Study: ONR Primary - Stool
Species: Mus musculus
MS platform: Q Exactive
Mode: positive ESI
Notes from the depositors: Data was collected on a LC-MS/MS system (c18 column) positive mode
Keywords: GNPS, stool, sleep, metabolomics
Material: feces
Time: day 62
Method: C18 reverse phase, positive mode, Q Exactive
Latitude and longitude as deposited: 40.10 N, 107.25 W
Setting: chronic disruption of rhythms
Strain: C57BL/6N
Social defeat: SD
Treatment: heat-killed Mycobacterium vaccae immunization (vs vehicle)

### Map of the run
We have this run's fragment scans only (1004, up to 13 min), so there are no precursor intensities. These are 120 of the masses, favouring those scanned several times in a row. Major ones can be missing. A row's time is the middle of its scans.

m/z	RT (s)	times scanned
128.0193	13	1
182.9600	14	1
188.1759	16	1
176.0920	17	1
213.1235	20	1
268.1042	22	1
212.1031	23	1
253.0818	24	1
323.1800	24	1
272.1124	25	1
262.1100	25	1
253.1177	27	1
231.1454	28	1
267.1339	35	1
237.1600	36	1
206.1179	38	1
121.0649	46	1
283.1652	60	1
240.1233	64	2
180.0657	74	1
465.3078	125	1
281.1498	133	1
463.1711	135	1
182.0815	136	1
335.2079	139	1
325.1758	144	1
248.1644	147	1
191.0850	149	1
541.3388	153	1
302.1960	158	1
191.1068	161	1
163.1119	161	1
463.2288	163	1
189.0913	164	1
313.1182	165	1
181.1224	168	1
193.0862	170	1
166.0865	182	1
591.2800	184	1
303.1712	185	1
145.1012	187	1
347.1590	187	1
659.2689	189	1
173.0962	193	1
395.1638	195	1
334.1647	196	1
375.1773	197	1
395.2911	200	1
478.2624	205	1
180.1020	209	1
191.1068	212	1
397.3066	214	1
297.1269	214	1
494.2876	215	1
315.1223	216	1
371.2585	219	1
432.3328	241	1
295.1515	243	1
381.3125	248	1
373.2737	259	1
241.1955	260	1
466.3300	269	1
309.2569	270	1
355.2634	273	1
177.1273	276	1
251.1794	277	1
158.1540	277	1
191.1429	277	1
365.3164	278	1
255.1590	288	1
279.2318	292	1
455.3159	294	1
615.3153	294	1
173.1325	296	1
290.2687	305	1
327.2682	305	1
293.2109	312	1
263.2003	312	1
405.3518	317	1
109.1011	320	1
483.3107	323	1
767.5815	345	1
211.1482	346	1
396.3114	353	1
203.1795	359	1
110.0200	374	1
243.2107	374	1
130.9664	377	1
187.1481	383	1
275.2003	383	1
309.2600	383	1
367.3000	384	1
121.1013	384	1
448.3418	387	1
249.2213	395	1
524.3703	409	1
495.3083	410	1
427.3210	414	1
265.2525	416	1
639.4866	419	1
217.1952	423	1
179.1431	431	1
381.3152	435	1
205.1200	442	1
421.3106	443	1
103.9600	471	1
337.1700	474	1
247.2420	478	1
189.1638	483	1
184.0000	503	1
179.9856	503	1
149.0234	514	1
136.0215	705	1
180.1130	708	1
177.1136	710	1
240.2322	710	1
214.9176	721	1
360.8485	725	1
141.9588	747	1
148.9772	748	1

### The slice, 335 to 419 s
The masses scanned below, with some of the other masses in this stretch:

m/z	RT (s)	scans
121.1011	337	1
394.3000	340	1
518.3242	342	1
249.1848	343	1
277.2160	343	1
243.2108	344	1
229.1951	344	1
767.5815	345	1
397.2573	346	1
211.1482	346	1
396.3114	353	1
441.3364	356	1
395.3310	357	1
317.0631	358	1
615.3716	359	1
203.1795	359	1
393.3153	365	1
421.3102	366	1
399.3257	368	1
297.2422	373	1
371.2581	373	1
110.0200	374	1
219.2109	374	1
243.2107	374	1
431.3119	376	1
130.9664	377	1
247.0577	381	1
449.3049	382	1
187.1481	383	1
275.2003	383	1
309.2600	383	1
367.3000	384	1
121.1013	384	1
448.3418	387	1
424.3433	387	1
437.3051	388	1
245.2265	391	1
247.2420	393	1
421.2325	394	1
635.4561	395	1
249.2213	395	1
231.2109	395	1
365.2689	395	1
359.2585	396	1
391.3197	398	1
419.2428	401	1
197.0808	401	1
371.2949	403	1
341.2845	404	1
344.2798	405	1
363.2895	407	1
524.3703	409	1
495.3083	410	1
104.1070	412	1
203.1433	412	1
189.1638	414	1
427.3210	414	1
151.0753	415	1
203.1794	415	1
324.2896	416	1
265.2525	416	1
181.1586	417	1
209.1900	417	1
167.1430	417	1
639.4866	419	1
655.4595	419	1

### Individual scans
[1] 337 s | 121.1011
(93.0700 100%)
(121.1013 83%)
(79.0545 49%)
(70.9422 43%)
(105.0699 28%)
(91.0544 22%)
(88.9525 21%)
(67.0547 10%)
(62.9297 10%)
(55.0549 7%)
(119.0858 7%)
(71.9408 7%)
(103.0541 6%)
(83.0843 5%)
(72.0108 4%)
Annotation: Ion formula C9H13+; adduct and structure open. Estimated probability 1.00.
Peaks: 55.0549: C4H7+ loss of C5H6; 67.0547: C5H7+ loss of C4H6; 79.0545: C6H7+ loss of C3H6; 91.0544: C7H7+ loss of C2H6; 93.0700: C7H9+ loss of C2H4; 105.0699: C8H9+ loss of CH4; 121.1013: C9H13+ (precursor)

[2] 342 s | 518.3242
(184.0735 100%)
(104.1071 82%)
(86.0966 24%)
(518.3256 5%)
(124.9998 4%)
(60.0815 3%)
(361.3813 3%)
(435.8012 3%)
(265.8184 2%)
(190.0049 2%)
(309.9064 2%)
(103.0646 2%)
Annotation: LPC 18:3, C26H48NO7P, [M+H]+; lysophosphatidylcholine by its class-specific fragments.
Peaks: 86.0966: C5H12N+; 104.1071: C5H14NO+; 124.9998: C2H6O4P+; 184.0735: C5H15NO4P+; 518.3256: C26H49NO7P+ (precursor)

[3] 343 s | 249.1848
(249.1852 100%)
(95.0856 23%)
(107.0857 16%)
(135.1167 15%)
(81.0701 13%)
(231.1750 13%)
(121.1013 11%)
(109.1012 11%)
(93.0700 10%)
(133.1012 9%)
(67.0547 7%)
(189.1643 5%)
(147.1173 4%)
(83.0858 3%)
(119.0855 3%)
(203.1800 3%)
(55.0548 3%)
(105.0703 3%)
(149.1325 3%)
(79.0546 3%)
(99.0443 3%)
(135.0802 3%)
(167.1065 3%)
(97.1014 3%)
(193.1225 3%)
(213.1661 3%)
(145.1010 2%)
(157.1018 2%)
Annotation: Ion formula C16H25O2+; adduct and structure open. Estimated probability 1.00.
Peaks: 55.0548: C4H7+ loss of C12H18O2; 67.0547: C5H7+ loss of C11H18O2; 79.0546: C6H7+ loss of C10H18O2; 81.0701: C6H9+ loss of C10H16O2; 83.0858: C6H11+ loss of C10H14O2; 93.0700: C7H9+ loss of C9H16O2; 95.0856: C7H11+ loss of C9H14O2; 97.1014: C7H13+ loss of C9H12O2; 99.0443: C5H7O2+ loss of C11H18; 105.0703: C8H9+ loss of C8H16O2; 107.0857: C8H11+ loss of C8H14O2; 109.1012: C8H13+ loss of C8H12O2; 119.0855: C9H11+ loss of C7H14O2; 121.1013: C9H13+ loss of C7H12O2; 133.1012: C10H13+ loss of C6H12O2; 135.0802: C9H11O+ loss of C7H14O; 135.1167: C10H15+ loss of C6H10O2; 145.1010: C11H13+ loss of C5H12O2; 147.1173: C11H15+ loss of C5H10O2; 149.1325: C11H17+ loss of C5H8O2; 167.1065: C10H15O2+ loss of C6H10; 189.1643: C14H21+ loss of C2H4O2; 193.1225: C12H17O2+ loss of C4H8; 203.1800: C15H23+ loss of CH2O2; 231.1750: C16H23O+ loss of H2O; 249.1852: C16H25O2+ (precursor)

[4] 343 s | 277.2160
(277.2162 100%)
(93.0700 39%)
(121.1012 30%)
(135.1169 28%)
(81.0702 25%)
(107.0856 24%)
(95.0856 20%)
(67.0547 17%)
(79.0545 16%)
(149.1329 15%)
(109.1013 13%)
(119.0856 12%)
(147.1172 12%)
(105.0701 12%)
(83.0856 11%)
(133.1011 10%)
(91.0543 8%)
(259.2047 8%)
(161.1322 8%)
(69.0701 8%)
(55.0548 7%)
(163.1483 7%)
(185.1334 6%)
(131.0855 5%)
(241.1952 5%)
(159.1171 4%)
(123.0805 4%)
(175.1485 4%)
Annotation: Ion formula C18H29O2+; adduct and structure open. Estimated probability 1.00.
Peaks: 55.0548: C4H7+; 67.0547: C5H7+; 69.0701: C5H9+; 79.0545: C6H7+ loss of C12H22O2; 81.0702: C6H9+ loss of C12H20O2; 83.0856: C6H11+ loss of C12H18O2; 91.0543: C7H7+ loss of C11H22O2; 93.0700: C7H9+ loss of C11H20O2; 95.0856: C7H11+ loss of C11H18O2; 105.0701: C8H9+ loss of C10H20O2; 107.0856: C8H11+ loss of C10H18O2; 109.1013: C8H13+ loss of C10H16O2; 119.0856: C9H11+ loss of C9H18O2; 121.1012: C9H13+ loss of C9H16O2; 123.0805: C8H11O+ loss of C10H18O; 131.0855: C10H11+ loss of C8H18O2; 133.1011: C10H13+ loss of C8H16O2; 135.1169: C10H15+ loss of C8H14O2; 147.1172: C11H15+ loss of C7H14O2; 149.1329: C11H17+ loss of C7H12O2; 159.1171: C12H15+ loss of C6H14O2; 161.1322: C12H17+ loss of C6H12O2; 163.1483: C12H19+ loss of C6H10O2; 175.1485: C13H19+ loss of C5H10O2; 241.1952: C18H25+ loss of 2 H2O; 277.2162: C18H29O2+ (precursor)

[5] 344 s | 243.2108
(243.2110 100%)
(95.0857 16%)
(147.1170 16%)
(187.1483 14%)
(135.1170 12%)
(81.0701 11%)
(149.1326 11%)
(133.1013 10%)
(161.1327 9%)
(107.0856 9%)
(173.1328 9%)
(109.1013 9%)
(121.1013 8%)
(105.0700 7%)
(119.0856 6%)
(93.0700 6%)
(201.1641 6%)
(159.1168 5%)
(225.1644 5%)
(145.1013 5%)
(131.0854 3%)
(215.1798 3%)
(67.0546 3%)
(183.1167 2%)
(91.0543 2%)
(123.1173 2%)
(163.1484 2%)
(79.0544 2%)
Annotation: Ion formula C18H27+; adduct and structure open. Estimated probability 1.00.
Peaks: 67.0546: C5H7+ loss of C13H20; 79.0544: C6H7+ loss of C12H20; 81.0701: C6H9+ loss of C12H18; 91.0543: C7H7+ loss of C11H20; 93.0700: C7H9+ loss of C11H18; 95.0857: C7H11+ loss of C11H16; 105.0700: C8H9+ loss of C10H18; 107.0856: C8H11+ loss of C10H16; 109.1013: C8H13+ loss of C10H14; 119.0856: C9H11+ loss of C9H16; 121.1013: C9H13+ loss of C9H14; 123.1173: C9H15+ loss of C9H12; 131.0854: C10H11+ loss of C8H16; 133.1013: C10H13+ loss of C8H14; 135.1170: C10H15+ loss of C8H12; 145.1013: C11H13+ loss of C7H14; 147.1170: C11H15+ loss of C7H12; 149.1326: C11H17+ loss of C7H10; 159.1168: C12H15+ loss of C6H12; 161.1327: C12H17+ loss of C6H10; 163.1484: C12H19+ loss of C6H8; 173.1328: C13H17+ loss of C5H10; 187.1483: C14H19+ loss of C4H8; 201.1641: C15H21+ loss of C3H6; 215.1798: C16H23+ loss of C2H4; 243.2110: C18H27+ (precursor)

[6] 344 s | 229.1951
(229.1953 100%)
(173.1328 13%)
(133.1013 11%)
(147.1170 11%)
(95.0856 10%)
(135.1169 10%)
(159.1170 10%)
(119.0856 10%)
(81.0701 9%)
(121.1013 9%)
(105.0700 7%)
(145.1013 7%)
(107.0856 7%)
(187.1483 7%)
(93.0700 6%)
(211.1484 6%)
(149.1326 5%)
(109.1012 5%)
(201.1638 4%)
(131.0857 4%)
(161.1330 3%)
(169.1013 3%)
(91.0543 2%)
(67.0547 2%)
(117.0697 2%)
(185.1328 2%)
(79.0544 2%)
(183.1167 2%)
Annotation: Ion formula C17H25+; adduct and structure open. Estimated probability 0.99.
Peaks: 67.0547: C5H7+ loss of C12H18; 79.0544: C6H7+ loss of C11H18; 81.0701: C6H9+ loss of C11H16; 91.0543: C7H7+ loss of C10H18; 93.0700: C7H9+ loss of C10H16; 95.0856: C7H11+ loss of C10H14; 105.0700: C8H9+ loss of C9H16; 107.0856: C8H11+ loss of C9H14; 109.1012: C8H13+ loss of C9H12; 117.0697: C9H9+ loss of C8H16; 119.0856: C9H11+ loss of C8H14; 121.1013: C9H13+ loss of C8H12; 131.0857: C10H11+ loss of C7H14; 133.1013: C10H13+ loss of C7H12; 135.1169: C10H15+ loss of C7H10; 145.1013: C11H13+ loss of C6H12; 147.1170: C11H15+ loss of C6H10; 149.1326: C11H17+ loss of C6H8; 159.1170: C12H15+ loss of C5H10; 161.1330: C12H17+ loss of C5H8; 173.1328: C13H17+ loss of C4H8; 185.1328: C14H17+ loss of C3H8; 187.1483: C14H19+ loss of C3H6; 201.1638: C15H21+ loss of C2H4; 229.1953: C17H25+ (precursor)

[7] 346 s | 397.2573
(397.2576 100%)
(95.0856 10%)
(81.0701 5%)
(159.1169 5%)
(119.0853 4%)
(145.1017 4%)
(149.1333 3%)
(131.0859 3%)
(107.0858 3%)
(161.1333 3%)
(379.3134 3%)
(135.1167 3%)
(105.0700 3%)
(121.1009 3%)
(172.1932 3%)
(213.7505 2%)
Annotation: Low-mass fragments fit 159.1169 C12H15+, 145.1017 C11H13+, 135.1167 C10H15+, 131.0859 C10H11+, 121.1009 C9H13+, 119.0853 C9H11+, 107.0858 C8H11+, 105.0700 C8H9+, 95.0856 C7H11+, 81.0701 C6H9+.

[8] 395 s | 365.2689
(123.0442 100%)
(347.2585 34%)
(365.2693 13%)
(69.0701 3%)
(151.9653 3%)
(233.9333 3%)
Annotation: Ion C22H37O4+, likely [M+H]+ of C22H36O4; structure open. Estimated probability 0.73.
Peaks: 123.0442: C7H7O2+; 347.2585: C22H35O3+ loss of H2O; 365.2693: C22H37O4+ (precursor)

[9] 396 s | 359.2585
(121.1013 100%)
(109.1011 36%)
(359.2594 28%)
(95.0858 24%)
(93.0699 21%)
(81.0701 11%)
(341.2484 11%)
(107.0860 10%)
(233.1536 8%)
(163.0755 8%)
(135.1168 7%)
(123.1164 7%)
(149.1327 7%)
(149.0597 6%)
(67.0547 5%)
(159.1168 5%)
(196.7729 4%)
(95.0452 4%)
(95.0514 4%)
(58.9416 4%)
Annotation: Ion formula C23H35O3+; adduct and structure open. Estimated probability 1.00.
Peaks: 67.0547: C5H7+; 81.0701: C6H9+; 93.0699: C7H9+; 95.0858: C7H11+; 107.0860: C8H11+; 109.1011: C8H13+; 121.1013: C9H13+; 123.1164: C9H15+; 135.1168: C10H15+; 149.0597: C9H9O2+; 149.1327: C11H17+; 159.1168: C12H15+; 163.0755: C10H11O2+ loss of C13H24O; 233.1536: C15H21O2+ loss of C8H14O; 341.2484: C23H33O2+ loss of H2O; 359.2594: C23H35O3+ (precursor)

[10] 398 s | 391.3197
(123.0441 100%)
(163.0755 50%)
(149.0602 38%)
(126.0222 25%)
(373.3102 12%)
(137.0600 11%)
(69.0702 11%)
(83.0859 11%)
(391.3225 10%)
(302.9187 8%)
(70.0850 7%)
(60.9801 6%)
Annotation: Ion formula C25H43O3+; adduct and structure open. Estimated probability 1.00.
Peaks: 69.0702: C5H9+; 83.0859: C6H11+; 123.0441: C7H7O2+; 137.0600: C8H9O2+; 149.0602: C9H9O2+; 163.0755: C10H11O2+; 373.3102: C25H41O2+ loss of H2O; 391.3225: C25H43O3+ (precursor)
Structure candidates for C25H42O3 [M+H]+, most likely first: 10% 1-(3,5-dihydroxyphenyl)nonadecan-2-one, CCCCCCCCCCCCCCCCCC(=O)Cc1cc(O)cc(O)c1; 3% OCCCCCCCCCCC=CCCCCCCCc1cc(O)cc(O)c1 (in silico); 87% none of these

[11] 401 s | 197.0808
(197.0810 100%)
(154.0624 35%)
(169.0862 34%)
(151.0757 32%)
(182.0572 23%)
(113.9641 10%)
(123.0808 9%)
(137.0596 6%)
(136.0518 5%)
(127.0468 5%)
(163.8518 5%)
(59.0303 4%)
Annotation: Ion formula C10H13O4+; adduct and structure open. Estimated probability 1.00.
Peaks: 123.0808: C8H11O+ loss of C2H2O3; 136.0518: C8H8O2+•; 137.0596: C8H9O2+ loss of C2H4O2; 151.0757: C9H11O2+ loss of CH2O2; 154.0624: C8H10O3+•; 169.0862: C9H13O3+ loss of CO; 182.0572: C9H10O4+•; 197.0810: C10H13O4+ (precursor)

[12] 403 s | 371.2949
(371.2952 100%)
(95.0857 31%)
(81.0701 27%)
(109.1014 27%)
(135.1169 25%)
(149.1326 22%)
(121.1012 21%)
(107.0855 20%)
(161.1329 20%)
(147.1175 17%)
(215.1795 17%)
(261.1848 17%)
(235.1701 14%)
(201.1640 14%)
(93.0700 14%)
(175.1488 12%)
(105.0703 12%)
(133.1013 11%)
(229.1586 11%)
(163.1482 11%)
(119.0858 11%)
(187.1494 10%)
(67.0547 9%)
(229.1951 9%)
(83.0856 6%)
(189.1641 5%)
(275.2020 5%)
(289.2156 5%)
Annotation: Ion formula C25H39O2+; adduct and structure open. Estimated probability 1.00. Class: Steroids and steroid derivatives.
Peaks: 67.0547: C5H7+; 81.0701: C6H9+; 83.0856: C6H11+; 93.0700: C7H9+; 95.0857: C7H11+; 105.0703: C8H9+; 107.0855: C8H11+; 109.1014: C8H13+; 119.0858: C9H11+; 121.1012: C9H13+; 133.1013: C10H13+; 135.1169: C10H15+; 147.1175: C11H15+; 149.1326: C11H17+; 161.1329: C12H17+; 163.1482: C12H19+; 175.1488: C13H19+ loss of C12H20O2; 189.1641: C14H21+ loss of C11H18O2; 201.1640: C15H21+ loss of C10H18O2; 215.1795: C16H23+ loss of C9H16O2; 229.1586: C16H21O+ loss of C9H18O; 229.1951: C17H25+ loss of C8H14O2; 235.1701: C15H23O2+ loss of C10H16; 261.1848: C17H25O2+ loss of C8H14; 275.2020: C18H27O2+ loss of C7H12; 289.2156: C19H29O2+ loss of C6H10; 371.2952: C25H39O2+ (precursor)

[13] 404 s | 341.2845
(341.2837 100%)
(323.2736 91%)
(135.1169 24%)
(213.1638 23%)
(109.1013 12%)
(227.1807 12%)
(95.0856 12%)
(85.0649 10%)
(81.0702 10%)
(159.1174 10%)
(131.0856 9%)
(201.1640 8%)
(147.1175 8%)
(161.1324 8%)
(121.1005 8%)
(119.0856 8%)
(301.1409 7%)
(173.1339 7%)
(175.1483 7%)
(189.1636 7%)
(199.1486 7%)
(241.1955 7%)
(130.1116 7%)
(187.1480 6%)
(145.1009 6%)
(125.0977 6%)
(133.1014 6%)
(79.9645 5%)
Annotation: Ion formula C24H37O+; adduct and structure open. Estimated probability 1.00.
Peaks: 81.0702: C6H9+; 85.0649: C5H9O+; 95.0856: C7H11+; 109.1013: C8H13+; 119.0856: C9H11+; 121.1005: C9H13+; 131.0856: C10H11+; 133.1014: C10H13+; 135.1169: C10H15+; 145.1009: C11H13+ loss of C13H24O; 147.1175: C11H15+ loss of C13H22O; 159.1174: C12H15+ loss of C12H22O; 161.1324: C12H17+ loss of C12H20O; 175.1483: C13H19+ loss of C11H18O; 187.1480: C14H19+ loss of C10H18O; 189.1636: C14H21+ loss of C10H16O; 199.1486: C15H19+ loss of C9H18O; 201.1640: C15H21+ loss of C9H16O; 213.1638: C16H21+ loss of C8H16O; 227.1807: C17H23+ loss of C7H14O; 241.1955: C18H25+ loss of C6H12O; 323.2736: C24H35+ loss of H2O; 341.2837: C24H37O+ (precursor)

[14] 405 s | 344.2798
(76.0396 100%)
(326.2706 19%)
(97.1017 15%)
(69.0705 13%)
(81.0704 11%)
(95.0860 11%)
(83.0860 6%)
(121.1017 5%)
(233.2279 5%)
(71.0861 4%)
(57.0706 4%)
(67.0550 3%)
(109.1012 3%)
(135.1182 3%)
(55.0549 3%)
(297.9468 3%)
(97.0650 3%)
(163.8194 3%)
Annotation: Ion formula C19H38NO4+; adduct and structure open. Estimated probability 1.00.
Peaks: 57.0706: C4H9+; 69.0705: C5H9+; 71.0861: C5H11+; 76.0396: C2H6NO2+; 81.0704: C6H9+; 83.0860: C6H11+; 95.0860: C7H11+; 97.1017: C7H13+; 121.1017: C9H13+; 326.2706: C19H36NO3+ loss of H2O

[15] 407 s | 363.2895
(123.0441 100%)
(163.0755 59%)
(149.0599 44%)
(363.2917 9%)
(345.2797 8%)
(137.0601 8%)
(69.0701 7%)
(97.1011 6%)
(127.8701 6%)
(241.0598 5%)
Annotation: Ion formula C23H39O3+; adduct and structure open. Estimated probability 0.99.
Peaks: 69.0701: C5H9+; 97.1011: C7H13+; 123.0441: C7H7O2+; 137.0601: C8H9O2+; 149.0599: C9H9O2+; 163.0755: C10H11O2+; 345.2797: C23H37O2+ loss of H2O; 363.2917: C23H39O3+ (precursor)

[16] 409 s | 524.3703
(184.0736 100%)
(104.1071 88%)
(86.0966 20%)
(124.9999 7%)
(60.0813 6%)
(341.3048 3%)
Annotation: lysophosphatidylcholine; LPC 18:0; C26H54NO7P; [M+H]+.
Peaks: 60.0813: C3H10N+; 86.0966: C5H12N+; 104.1071: C5H14NO+; 124.9999: C2H6O4P+; 184.0736: C5H15NO4P+

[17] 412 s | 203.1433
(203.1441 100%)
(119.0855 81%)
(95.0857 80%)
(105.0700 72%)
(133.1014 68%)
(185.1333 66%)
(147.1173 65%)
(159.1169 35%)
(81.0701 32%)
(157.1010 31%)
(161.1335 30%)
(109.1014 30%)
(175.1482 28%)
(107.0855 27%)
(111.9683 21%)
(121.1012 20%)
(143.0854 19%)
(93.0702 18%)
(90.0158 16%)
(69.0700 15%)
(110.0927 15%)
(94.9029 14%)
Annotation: Ion formula C14H19O+; adduct and structure open. Estimated probability 1.00.
Peaks: 69.0700: C5H9+ loss of C9H10O; 81.0701: C6H9+ loss of C8H10O; 93.0702: C7H9+ loss of C7H10O; 95.0857: C7H11+ loss of C7H8O; 105.0700: C8H9+ loss of C6H10O; 107.0855: C8H11+ loss of C6H8O; 109.1014: C8H13+ loss of C6H6O; 119.0855: C9H11+ loss of C5H8O; 121.1012: C9H13+ loss of C5H6O; 133.1014: C10H13+ loss of C4H6O; 143.0854: C11H11+ loss of C3H8O; 147.1173: C11H15+ loss of C3H4O; 157.1010: C12H13+ loss of C2H6O; 159.1169: C12H15+ loss of C2H4O; 161.1335: C12H17+ loss of C2H2O; 175.1482: C13H19+ loss of CO; 185.1333: C14H17+ loss of H2O; 203.1441: C14H19O+ (precursor)

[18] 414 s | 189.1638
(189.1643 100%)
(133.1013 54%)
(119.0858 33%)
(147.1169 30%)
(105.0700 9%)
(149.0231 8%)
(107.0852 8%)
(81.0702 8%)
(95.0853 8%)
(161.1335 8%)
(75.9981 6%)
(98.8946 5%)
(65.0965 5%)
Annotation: Ion formula C14H21+; adduct and structure open. May be an in-source fragment. Estimated probability 1.00.
Peaks: 81.0702: C6H9+ loss of C8H12; 95.0853: C7H11+ loss of C7H10; 105.0700: C8H9+ loss of C6H12; 107.0852: C8H11+ loss of C6H10; 119.0858: C9H11+ loss of C5H10; 133.1013: C10H13+ loss of C4H8; 147.1169: C11H15+ loss of C3H6; 161.1335: C12H17+ loss of C2H4; 189.1643: C14H21+ (precursor)

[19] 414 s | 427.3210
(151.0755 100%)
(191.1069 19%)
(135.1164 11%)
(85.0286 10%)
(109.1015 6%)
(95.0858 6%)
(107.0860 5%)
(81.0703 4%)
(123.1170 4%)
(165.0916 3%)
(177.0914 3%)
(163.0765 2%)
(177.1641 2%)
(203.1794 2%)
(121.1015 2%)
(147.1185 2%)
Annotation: Ion formula C28H43O3+; adduct and structure open. Estimated probability 1.00.
Peaks: 81.0703: C6H9+; 85.0286: C4H5O2+; 95.0858: C7H11+; 107.0860: C8H11+; 109.1015: C8H13+; 123.1170: C9H15+; 135.1164: C10H15+; 151.0755: C9H11O2+; 191.1069: C12H15O2+
Structure candidates for C28H42O3 [M+H]+, most likely first: 13% 13'-Hydroxy-gamma-tocotrienol, CC(=CCCC(C)=CCCC(C)=CCCC1(C)CCc2cc(O)c(C)c(C)c2O1)CO; 3% CC(=CCCC1(C)CCc2cc(O)c(C)c(C)c2O1)CCC=C(C)CCC(=O)C(C)C (in silico); 84% none of these

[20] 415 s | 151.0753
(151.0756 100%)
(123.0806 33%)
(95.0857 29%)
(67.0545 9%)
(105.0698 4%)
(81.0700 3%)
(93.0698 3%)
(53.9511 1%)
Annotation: Ion formula C9H11O2+; adduct and structure open. May be an in-source fragment. Estimated probability 1.00.
Peaks: 67.0545: C5H7+ loss of C4H4O2; 81.0700: C6H9+ loss of C3H2O2; 93.0698: C7H9+ loss of C2H2O2; 95.0857: C7H11+ loss of C2O2; 105.0698: C8H9+ loss of CH2O2; 123.0806: C8H11O+ loss of CO; 151.0756: C9H11O2+ (precursor)

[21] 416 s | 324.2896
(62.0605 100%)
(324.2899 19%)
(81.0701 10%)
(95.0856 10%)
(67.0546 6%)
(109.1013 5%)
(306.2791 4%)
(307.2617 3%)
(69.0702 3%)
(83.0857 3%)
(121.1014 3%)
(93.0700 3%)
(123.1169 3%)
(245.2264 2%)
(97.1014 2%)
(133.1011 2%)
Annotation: Lipid NAE 18:2 (C20H37NO2, [M+H]+); chains and positions are not fixed. Estimated probability 0.99.
Peaks: 62.0605: C2H8NO+; 67.0546: C5H7+; 81.0701: C6H9+; 95.0856: C7H11+; 109.1013: C8H13+; 306.2791: C20H36NO+ loss of H2O; 324.2899: C20H38NO2+ (precursor)

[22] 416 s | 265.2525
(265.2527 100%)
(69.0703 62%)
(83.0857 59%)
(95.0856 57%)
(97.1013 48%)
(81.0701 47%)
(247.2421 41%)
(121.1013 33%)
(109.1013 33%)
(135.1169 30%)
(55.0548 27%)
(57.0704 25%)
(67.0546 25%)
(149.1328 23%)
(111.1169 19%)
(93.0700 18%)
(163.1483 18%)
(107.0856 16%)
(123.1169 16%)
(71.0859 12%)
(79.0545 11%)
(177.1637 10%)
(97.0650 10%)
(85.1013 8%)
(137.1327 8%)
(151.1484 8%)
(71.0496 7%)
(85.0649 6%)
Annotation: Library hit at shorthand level: FA 18:1 | C18H34O2 | [M+H-H2O]+. The chain is known only by its carbons and double bonds.
Peaks: 55.0548: C4H7+; 57.0704: C4H9+; 67.0546: C5H7+ loss of C13H26O; 69.0703: C5H9+ loss of C13H24O; 71.0496: C4H7O+ loss of C14H26; 71.0859: C5H11+ loss of C13H22O; 79.0545: C6H7+ loss of C12H26O; 81.0701: C6H9+ loss of C12H24O; 83.0857: C6H11+ loss of C12H22O; 85.0649: C5H9O+ loss of C13H24; 85.1013: C6H13+ loss of C12H20O; 93.0700: C7H9+ loss of C11H24O; 95.0856: C7H11+ loss of C11H22O; 97.0650: C6H9O+ loss of C12H24; 97.1013: C7H13+ loss of C11H20O; 107.0856: C8H11+ loss of C10H22O; 109.1013: C8H13+ loss of C10H20O; 111.1169: C8H15+ loss of C10H18O; 121.1013: C9H13+ loss of C9H20O; 123.1169: C9H15+ loss of C9H18O; 135.1169: C10H15+ loss of C8H18O; 137.1327: C10H17+ loss of C8H16O; 149.1328: C11H17+ loss of C7H16O; 151.1484: C11H19+ loss of C7H14O; 163.1483: C12H19+ loss of C6H14O; 177.1637: C13H21+ loss of C5H12O; 247.2421: C18H31+ loss of H2O; 265.2527: C18H33O+ (precursor)

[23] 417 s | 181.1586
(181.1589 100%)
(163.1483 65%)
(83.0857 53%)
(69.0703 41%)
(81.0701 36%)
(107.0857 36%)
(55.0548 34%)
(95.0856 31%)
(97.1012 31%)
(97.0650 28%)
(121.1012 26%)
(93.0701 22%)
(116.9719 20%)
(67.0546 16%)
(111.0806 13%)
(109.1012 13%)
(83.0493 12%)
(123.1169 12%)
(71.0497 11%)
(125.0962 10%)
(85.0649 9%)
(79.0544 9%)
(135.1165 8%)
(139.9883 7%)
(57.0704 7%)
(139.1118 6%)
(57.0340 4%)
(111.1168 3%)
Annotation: Ion formula C12H21O+; adduct and structure open. Estimated probability 1.00.
Peaks: 55.0548: C4H7+ loss of C8H14O; 57.0340: C3H5O+ loss of C9H16; 57.0704: C4H9+ loss of C8H12O; 67.0546: C5H7+ loss of C7H14O; 69.0703: C5H9+ loss of C7H12O; 71.0497: C4H7O+ loss of C8H14; 79.0544: C6H7+ loss of C6H14O; 81.0701: C6H9+ loss of C6H12O; 83.0493: C5H7O+ loss of C7H14; 83.0857: C6H11+ loss of C6H10O; 85.0649: C5H9O+ loss of C7H12; 93.0701: C7H9+ loss of C5H12O; 95.0856: C7H11+ loss of C5H10O; 97.0650: C6H9O+ loss of C6H12; 97.1012: C7H13+ loss of C5H8O; 107.0857: C8H11+ loss of C4H10O; 109.1012: C8H13+ loss of C4H8O; 111.0806: C7H11O+ loss of C5H10; 111.1168: C8H15+ loss of C4H6O; 121.1012: C9H13+ loss of C3H8O; 123.1169: C9H15+ loss of C3H6O; 125.0962: C8H13O+ loss of C4H8; 135.1165: C10H15+ loss of C2H6O; 139.1118: C9H15O+ loss of C3H6; 163.1483: C12H19+ loss of H2O; 181.1589: C12H21O+ (precursor)

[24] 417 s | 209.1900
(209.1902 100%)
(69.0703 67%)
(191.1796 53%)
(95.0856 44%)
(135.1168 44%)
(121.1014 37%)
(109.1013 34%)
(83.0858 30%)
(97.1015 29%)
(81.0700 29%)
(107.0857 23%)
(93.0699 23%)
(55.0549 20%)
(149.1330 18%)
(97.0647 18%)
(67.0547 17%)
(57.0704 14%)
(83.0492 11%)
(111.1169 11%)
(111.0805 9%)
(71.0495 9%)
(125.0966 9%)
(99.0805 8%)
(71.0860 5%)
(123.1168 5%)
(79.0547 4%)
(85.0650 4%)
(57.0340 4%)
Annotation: Ion formula C14H25O+; adduct and structure open. Estimated probability 1.00. Class: Fatty Acyls.
Peaks: 55.0549: C4H7+ loss of C10H18O; 57.0340: C3H5O+ loss of C11H20; 57.0704: C4H9+ loss of C10H16O; 67.0547: C5H7+ loss of C9H18O; 69.0703: C5H9+ loss of C9H16O; 71.0495: C4H7O+ loss of C10H18; 71.0860: C5H11+ loss of C9H14O; 79.0547: C6H7+ loss of C8H18O; 81.0700: C6H9+ loss of C8H16O; 83.0492: C5H7O+ loss of C9H18; 83.0858: C6H11+ loss of C8H14O; 85.0650: C5H9O+ loss of C9H16; 93.0699: C7H9+ loss of C7H16O; 95.0856: C7H11+ loss of C7H14O; 97.0647: C6H9O+ loss of C8H16; 97.1015: C7H13+ loss of C7H12O; 99.0805: C6H11O+ loss of C8H14; 107.0857: C8H11+ loss of C6H14O; 109.1013: C8H13+ loss of C6H12O; 111.0805: C7H11O+ loss of C7H14; 111.1169: C8H15+ loss of C6H10O; 121.1014: C9H13+ loss of C5H12O; 123.1168: C9H15+ loss of C5H10O; 125.0966: C8H13O+ loss of C6H12; 135.1168: C10H15+ loss of C4H10O; 149.1330: C11H17+ loss of C3H8O; 191.1796: C14H23+ loss of H2O; 209.1902: C14H25O+ (precursor)

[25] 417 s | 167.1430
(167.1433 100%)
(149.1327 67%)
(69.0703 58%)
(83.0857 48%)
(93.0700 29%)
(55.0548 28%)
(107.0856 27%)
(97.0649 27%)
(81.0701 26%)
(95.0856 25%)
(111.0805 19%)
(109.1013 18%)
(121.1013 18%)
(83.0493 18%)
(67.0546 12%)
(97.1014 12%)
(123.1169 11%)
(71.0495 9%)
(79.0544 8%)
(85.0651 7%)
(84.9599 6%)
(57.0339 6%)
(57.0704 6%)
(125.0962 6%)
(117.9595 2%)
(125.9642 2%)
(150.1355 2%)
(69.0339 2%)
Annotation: Ion formula C11H19O+; adduct and structure open. Estimated probability 1.00.
Peaks: 55.0548: C4H7+ loss of C7H12O; 57.0339: C3H5O+ loss of C8H14; 57.0704: C4H9+ loss of C7H10O; 67.0546: C5H7+ loss of C6H12O; 69.0703: C5H9+ loss of C6H10O; 71.0495: C4H7O+ loss of C7H12; 79.0544: C6H7+ loss of C5H12O; 81.0701: C6H9+ loss of C5H10O; 83.0493: C5H7O+ loss of C6H12; 83.0857: C6H11+ loss of C5H8O; 85.0651: C5H9O+ loss of C6H10; 93.0700: C7H9+ loss of C4H10O; 95.0856: C7H11+ loss of C4H8O; 97.0649: C6H9O+ loss of C5H10; 97.1014: C7H13+ loss of C4H6O; 107.0856: C8H11+ loss of C3H8O; 109.1013: C8H13+ loss of C3H6O; 111.0805: C7H11O+ loss of C4H8; 121.1013: C9H13+ loss of C2H6O; 123.1169: C9H15+ loss of C2H4O; 125.0962: C8H13O+ loss of C3H6; 149.1327: C11H17+ loss of H2O; 167.1433: C11H19O+ (precursor)

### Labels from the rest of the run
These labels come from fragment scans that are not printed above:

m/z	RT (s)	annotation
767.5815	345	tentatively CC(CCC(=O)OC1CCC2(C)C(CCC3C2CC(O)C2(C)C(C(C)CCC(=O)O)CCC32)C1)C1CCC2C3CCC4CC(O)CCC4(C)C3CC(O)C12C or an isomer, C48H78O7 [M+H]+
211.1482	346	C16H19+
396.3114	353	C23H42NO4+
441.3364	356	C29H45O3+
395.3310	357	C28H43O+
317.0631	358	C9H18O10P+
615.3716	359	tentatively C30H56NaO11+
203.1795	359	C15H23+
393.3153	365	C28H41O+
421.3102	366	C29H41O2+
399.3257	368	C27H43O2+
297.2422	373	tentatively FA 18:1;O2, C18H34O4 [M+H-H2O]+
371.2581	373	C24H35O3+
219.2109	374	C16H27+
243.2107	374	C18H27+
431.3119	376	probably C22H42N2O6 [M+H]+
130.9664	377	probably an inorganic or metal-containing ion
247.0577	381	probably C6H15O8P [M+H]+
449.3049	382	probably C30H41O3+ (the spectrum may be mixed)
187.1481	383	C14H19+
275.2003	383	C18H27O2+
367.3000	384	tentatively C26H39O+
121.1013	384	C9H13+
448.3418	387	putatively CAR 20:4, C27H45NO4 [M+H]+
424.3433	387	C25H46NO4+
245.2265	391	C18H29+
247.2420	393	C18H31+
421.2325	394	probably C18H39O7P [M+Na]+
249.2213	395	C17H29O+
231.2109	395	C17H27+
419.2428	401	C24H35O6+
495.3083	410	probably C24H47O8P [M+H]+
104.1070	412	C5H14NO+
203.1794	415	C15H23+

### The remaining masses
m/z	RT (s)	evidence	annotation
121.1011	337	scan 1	C9H13+
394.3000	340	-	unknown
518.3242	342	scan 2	LPC 18:3, C26H48NO7P [M+H]+
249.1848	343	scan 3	C16H25O2+
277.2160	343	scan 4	C18H29O2+
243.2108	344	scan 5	C18H27+
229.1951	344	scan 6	C17H25+
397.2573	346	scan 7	unknown
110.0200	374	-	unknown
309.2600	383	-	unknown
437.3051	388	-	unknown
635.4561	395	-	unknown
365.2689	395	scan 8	probably C22H36O4 [M+H]+
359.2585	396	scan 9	C23H35O3+
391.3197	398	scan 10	C25H43O3+
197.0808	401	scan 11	C10H13O4+
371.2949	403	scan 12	C25H39O2+
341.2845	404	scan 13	C24H37O+
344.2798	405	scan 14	C19H38NO4+
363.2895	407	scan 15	C23H39O3+
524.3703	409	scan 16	LPC 18:0, C26H54NO7P [M+H]+
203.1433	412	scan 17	C14H19O+
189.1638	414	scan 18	C14H21+
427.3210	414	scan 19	C28H43O3+
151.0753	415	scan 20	C9H11O2+
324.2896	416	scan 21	NAE 18:2, C20H37NO2 [M+H]+
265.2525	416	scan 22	putatively FA 18:1, C18H34O2 [M+H-H2O]+
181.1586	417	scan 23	C12H21O+
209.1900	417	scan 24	C14H25O+
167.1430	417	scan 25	C11H19O+
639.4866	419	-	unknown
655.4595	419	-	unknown